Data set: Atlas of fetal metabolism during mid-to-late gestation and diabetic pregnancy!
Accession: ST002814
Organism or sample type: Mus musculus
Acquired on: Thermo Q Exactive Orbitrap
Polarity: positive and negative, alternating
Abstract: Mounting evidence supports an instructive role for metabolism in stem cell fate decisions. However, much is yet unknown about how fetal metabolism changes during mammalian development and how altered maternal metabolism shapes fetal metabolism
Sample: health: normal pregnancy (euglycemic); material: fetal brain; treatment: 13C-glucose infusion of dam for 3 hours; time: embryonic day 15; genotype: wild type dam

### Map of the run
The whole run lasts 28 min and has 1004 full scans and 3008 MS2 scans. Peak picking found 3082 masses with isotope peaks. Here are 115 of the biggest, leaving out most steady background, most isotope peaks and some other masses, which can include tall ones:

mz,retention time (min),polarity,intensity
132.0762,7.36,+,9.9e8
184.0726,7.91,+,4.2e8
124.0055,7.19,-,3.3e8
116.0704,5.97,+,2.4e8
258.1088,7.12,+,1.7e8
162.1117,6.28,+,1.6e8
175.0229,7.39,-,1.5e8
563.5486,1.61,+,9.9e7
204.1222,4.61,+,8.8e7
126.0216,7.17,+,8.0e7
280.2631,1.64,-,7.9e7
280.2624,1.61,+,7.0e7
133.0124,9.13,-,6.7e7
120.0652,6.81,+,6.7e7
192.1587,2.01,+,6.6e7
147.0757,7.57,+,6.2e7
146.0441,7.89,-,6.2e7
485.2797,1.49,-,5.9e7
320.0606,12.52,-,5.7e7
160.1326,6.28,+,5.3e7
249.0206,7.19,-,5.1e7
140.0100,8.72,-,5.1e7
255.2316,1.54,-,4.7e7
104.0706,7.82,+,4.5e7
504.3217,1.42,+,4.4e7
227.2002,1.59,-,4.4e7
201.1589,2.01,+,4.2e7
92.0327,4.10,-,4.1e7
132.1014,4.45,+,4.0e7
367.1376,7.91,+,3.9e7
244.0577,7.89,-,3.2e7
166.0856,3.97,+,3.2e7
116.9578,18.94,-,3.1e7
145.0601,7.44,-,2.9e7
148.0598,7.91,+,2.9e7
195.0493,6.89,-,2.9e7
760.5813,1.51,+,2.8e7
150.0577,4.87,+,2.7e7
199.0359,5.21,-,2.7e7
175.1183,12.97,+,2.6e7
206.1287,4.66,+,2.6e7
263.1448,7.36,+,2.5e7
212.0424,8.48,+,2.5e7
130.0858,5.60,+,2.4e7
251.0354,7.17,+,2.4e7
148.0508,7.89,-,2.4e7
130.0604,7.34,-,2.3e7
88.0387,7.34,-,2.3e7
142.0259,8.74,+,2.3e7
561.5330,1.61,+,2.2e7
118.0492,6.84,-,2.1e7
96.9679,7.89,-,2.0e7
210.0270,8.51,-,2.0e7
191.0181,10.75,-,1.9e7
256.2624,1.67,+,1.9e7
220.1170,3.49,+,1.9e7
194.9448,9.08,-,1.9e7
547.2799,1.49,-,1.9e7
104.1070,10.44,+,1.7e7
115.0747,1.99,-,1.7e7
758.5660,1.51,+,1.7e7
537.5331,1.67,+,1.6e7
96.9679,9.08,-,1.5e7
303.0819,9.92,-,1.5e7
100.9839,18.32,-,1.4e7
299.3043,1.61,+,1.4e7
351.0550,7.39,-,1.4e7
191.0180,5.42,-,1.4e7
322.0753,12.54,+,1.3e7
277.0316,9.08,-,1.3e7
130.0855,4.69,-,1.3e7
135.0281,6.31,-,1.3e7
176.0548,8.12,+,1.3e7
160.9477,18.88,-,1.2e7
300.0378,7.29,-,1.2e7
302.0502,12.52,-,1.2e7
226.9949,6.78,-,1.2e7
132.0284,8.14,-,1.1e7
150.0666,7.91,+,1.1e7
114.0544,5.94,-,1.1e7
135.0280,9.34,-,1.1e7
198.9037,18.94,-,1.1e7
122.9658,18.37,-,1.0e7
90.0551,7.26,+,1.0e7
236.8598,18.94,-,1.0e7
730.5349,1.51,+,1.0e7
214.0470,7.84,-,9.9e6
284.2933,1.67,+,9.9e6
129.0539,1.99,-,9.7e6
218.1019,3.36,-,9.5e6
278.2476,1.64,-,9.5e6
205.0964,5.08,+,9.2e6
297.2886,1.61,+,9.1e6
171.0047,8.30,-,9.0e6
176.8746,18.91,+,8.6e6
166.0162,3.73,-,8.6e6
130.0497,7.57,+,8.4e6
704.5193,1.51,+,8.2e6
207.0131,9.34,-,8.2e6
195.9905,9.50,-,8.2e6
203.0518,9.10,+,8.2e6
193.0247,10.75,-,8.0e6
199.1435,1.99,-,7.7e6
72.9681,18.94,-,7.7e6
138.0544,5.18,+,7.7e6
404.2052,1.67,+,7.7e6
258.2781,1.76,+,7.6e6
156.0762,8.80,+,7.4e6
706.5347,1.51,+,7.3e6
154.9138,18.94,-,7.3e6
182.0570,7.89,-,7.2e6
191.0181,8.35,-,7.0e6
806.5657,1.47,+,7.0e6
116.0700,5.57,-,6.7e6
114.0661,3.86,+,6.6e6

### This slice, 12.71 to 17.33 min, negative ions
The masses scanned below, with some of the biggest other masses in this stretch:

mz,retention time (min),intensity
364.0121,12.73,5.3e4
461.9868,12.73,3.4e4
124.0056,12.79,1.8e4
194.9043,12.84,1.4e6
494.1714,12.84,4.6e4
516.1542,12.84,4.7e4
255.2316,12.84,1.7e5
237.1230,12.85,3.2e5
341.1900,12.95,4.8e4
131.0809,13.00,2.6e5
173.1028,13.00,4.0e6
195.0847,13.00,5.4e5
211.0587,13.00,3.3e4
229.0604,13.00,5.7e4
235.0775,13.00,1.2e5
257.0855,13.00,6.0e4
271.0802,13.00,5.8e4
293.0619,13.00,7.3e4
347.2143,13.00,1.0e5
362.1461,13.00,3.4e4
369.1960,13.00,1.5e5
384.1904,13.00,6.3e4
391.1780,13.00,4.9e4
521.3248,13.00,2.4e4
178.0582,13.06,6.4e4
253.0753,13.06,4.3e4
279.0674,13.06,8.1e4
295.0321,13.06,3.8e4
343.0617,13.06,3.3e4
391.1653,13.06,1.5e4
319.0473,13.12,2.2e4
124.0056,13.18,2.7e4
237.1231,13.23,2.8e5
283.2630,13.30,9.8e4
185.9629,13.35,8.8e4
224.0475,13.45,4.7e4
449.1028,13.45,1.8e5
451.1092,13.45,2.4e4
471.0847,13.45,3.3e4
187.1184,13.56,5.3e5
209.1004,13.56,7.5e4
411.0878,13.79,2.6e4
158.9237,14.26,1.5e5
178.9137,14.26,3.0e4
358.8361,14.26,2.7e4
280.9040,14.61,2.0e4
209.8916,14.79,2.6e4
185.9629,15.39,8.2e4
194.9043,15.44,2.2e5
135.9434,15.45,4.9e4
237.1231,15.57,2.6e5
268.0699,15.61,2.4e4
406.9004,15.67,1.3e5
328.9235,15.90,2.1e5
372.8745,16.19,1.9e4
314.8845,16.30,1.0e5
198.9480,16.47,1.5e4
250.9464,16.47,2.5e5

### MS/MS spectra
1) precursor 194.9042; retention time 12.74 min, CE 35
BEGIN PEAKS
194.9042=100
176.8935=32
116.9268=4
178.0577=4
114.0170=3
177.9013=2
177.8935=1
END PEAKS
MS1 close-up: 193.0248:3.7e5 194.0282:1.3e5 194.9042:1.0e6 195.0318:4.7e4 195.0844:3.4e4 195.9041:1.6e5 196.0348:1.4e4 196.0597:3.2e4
Likely inorganic or metal-containing ion.

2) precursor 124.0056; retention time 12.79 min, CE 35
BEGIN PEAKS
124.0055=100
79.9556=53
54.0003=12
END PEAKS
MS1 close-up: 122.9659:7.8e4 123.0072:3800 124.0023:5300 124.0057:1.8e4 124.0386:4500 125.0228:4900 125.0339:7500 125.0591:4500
Likely inorganic or metal-containing ion.

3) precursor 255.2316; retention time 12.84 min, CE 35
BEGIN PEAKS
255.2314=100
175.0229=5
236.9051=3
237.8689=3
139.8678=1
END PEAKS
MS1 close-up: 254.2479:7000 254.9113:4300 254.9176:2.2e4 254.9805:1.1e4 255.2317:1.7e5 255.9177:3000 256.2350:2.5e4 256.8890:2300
Tentative composition C16H31O2-.

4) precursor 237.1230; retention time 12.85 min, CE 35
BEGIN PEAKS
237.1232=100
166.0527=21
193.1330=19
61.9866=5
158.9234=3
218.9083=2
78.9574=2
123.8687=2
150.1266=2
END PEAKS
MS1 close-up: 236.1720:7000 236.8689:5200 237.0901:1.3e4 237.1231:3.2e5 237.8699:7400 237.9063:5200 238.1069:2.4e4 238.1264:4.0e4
Tentative composition C12H17N2O3-. This scan alone may not settle the call.

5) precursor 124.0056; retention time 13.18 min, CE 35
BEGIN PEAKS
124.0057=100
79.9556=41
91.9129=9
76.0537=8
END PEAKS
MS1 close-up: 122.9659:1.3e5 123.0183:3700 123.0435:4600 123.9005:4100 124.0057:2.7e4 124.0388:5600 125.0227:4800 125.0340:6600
Likely inorganic or metal-containing ion. This scan alone may not settle the call.

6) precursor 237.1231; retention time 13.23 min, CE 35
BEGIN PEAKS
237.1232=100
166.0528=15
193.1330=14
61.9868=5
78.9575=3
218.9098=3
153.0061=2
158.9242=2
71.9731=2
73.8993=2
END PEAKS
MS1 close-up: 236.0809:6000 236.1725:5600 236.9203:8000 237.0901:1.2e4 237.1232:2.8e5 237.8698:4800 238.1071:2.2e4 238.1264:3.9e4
Tentative composition C12H17N2O3-. This scan alone may not settle the call.

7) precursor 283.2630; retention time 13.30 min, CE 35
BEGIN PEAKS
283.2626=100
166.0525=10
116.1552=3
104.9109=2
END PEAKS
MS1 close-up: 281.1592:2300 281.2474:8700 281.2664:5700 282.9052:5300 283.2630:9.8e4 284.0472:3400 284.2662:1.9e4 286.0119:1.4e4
Composition C18H35O2-; not identified further.

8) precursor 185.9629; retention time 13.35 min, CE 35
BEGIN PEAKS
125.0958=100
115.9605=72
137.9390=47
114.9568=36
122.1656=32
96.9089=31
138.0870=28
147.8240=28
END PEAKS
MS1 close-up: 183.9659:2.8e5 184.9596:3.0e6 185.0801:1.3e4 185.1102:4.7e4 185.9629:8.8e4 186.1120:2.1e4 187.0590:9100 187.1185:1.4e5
Likely inorganic or metal-containing ion.

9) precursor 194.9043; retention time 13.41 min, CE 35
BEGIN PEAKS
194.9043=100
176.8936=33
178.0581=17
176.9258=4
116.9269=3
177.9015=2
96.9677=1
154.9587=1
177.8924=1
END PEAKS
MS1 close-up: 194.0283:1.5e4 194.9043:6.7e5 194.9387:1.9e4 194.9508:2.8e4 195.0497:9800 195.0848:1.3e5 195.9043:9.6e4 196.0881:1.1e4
Likely inorganic or metal-containing ion.

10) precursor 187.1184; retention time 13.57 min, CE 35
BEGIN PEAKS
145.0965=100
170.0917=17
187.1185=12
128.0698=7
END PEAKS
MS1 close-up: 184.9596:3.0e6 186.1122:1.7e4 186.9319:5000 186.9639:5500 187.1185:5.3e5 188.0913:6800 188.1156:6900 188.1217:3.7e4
Tentatively Homoarginine, N=C(N)NCCCCC(N)C(=O)O (C7H16N4O2, [M-H]-). Much of the strong signal is not assigned to this ion.

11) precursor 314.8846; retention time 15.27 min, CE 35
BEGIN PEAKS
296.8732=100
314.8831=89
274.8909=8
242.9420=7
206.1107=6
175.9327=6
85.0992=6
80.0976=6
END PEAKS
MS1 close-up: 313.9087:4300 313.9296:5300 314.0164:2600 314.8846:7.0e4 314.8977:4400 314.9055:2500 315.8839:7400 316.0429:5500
Likely inorganic or metal-containing ion.

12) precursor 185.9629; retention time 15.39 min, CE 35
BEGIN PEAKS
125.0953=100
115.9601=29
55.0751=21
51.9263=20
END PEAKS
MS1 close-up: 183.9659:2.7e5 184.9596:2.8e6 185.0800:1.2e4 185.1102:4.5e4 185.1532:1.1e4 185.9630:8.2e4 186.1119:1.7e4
Likely inorganic or metal-containing ion. This scan alone may not settle the call.

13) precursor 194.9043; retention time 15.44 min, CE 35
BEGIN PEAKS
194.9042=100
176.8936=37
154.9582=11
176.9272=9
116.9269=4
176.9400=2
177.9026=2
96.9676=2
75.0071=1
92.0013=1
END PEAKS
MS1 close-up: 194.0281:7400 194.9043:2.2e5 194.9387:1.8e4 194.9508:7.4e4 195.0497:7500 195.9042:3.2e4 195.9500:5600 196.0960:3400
Likely inorganic or metal-containing ion.

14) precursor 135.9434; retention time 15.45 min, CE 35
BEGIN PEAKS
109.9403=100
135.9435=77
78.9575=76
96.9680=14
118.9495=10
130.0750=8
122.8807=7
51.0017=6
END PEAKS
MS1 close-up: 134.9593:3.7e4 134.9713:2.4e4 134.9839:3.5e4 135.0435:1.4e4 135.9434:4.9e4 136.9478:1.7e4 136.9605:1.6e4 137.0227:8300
Likely inorganic or metal-containing ion.

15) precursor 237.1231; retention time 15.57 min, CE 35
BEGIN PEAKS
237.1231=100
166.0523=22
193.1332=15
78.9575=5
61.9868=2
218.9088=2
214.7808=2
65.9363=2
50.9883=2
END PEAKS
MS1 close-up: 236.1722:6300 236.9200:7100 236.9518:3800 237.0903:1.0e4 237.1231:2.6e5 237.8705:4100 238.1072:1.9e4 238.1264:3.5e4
Tentative composition C12H17N2O3-. This scan alone may not settle the call.

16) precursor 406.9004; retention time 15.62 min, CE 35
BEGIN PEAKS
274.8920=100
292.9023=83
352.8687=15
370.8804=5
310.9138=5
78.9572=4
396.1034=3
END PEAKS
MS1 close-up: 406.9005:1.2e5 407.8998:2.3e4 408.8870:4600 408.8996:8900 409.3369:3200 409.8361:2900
Likely inorganic or metal-containing ion.

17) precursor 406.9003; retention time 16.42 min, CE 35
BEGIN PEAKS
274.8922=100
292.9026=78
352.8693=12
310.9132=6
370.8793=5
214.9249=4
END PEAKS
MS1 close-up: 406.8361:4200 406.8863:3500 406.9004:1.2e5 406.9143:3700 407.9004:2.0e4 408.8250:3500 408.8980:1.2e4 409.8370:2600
Likely inorganic or metal-containing ion.

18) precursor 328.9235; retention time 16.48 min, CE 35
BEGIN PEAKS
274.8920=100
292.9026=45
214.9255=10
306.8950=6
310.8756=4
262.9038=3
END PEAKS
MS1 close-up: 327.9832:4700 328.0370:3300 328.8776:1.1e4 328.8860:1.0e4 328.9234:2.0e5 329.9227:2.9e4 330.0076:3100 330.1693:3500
Likely inorganic or metal-containing ion.

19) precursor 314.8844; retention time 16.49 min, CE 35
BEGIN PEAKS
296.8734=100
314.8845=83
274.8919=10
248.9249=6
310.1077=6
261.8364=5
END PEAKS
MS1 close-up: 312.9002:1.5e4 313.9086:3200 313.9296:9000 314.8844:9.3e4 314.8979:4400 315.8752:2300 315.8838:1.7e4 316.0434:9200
Likely inorganic or metal-containing ion. This scan alone may not settle the call.

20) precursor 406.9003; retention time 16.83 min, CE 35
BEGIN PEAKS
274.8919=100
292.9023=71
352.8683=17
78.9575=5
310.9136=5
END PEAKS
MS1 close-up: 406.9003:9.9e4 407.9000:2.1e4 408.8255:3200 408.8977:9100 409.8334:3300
Likely inorganic or metal-containing ion.

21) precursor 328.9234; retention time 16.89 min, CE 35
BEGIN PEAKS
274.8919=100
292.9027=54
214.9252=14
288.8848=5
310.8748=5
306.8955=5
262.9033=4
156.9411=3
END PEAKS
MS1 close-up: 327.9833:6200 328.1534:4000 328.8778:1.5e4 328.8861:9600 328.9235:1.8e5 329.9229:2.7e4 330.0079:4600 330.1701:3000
Likely inorganic or metal-containing ion.

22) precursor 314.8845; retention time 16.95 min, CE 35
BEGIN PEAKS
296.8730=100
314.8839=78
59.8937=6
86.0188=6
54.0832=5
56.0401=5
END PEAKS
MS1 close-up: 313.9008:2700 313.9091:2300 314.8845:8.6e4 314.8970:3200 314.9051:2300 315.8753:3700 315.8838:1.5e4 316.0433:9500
Likely inorganic or metal-containing ion.

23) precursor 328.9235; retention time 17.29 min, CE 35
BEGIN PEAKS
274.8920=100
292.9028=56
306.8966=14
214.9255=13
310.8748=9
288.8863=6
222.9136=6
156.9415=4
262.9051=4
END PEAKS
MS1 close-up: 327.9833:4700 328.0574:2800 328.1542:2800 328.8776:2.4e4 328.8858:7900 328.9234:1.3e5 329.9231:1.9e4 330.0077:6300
Likely inorganic or metal-containing ion.

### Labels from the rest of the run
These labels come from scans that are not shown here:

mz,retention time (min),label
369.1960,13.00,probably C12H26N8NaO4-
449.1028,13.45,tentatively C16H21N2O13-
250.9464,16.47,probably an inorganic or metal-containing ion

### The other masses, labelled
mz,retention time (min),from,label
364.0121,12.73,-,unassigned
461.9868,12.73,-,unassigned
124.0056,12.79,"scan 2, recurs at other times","probably an inorganic or metal-containing ion (perhaps background, or a peak's tail)"
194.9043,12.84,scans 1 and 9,probably an inorganic or metal-containing ion
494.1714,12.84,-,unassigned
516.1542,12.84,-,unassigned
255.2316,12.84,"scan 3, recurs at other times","tentatively C16H31O2- (perhaps background, or a peak's tail)"
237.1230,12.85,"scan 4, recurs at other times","tentatively C12H17N2O3- (perhaps background, or a peak's tail)"
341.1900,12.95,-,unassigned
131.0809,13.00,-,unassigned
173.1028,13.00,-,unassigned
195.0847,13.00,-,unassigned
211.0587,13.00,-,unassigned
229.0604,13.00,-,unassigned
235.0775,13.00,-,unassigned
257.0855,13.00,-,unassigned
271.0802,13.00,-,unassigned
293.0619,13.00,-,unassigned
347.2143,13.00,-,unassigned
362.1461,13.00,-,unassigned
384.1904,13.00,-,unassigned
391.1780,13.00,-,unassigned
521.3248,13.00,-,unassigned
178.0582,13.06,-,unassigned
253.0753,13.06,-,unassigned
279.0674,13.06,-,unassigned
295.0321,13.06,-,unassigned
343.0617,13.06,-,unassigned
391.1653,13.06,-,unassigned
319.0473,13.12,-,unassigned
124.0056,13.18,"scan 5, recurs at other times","probably an inorganic or metal-containing ion (perhaps background, or a peak's tail)"
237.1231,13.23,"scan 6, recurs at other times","tentatively C12H17N2O3- (perhaps background, or a peak's tail)"
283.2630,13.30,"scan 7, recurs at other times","probably C18H35O2- (perhaps background, or a peak's tail)"
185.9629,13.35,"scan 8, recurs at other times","probably an inorganic or metal-containing ion (perhaps background, or a peak's tail)"
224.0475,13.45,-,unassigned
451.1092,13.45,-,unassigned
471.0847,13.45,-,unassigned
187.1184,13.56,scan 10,"tentatively Homoarginine, C7H16N4O2 [M-H]- (the spectrum may be mixed)"
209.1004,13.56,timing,probably [M+Na-2H]- of the molecule that gives 187.1184 (tentatively Homoarginine)
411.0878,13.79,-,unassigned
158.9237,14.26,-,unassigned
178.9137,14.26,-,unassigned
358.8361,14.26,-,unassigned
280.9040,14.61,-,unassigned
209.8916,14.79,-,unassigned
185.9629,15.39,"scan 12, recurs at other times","probably an inorganic or metal-containing ion (perhaps background, or a peak's tail)"
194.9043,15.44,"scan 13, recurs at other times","probably an inorganic or metal-containing ion (perhaps background, or a peak's tail)"
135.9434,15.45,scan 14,probably an inorganic or metal-containing ion
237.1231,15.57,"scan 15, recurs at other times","tentatively C12H17N2O3- (perhaps background, or a peak's tail)"
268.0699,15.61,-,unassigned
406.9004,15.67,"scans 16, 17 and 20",probably an inorganic or metal-containing ion
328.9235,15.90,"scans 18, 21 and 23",probably an inorganic or metal-containing ion
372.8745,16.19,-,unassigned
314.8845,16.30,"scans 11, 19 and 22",probably an inorganic or metal-containing ion
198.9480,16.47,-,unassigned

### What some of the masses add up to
- At 13.56 min, 2 masses probably come from one molecule, tentatively Homoarginine (C7H16N4O2): 187.1184 [M-H]- and 209.1004 [M+Na-2H]-.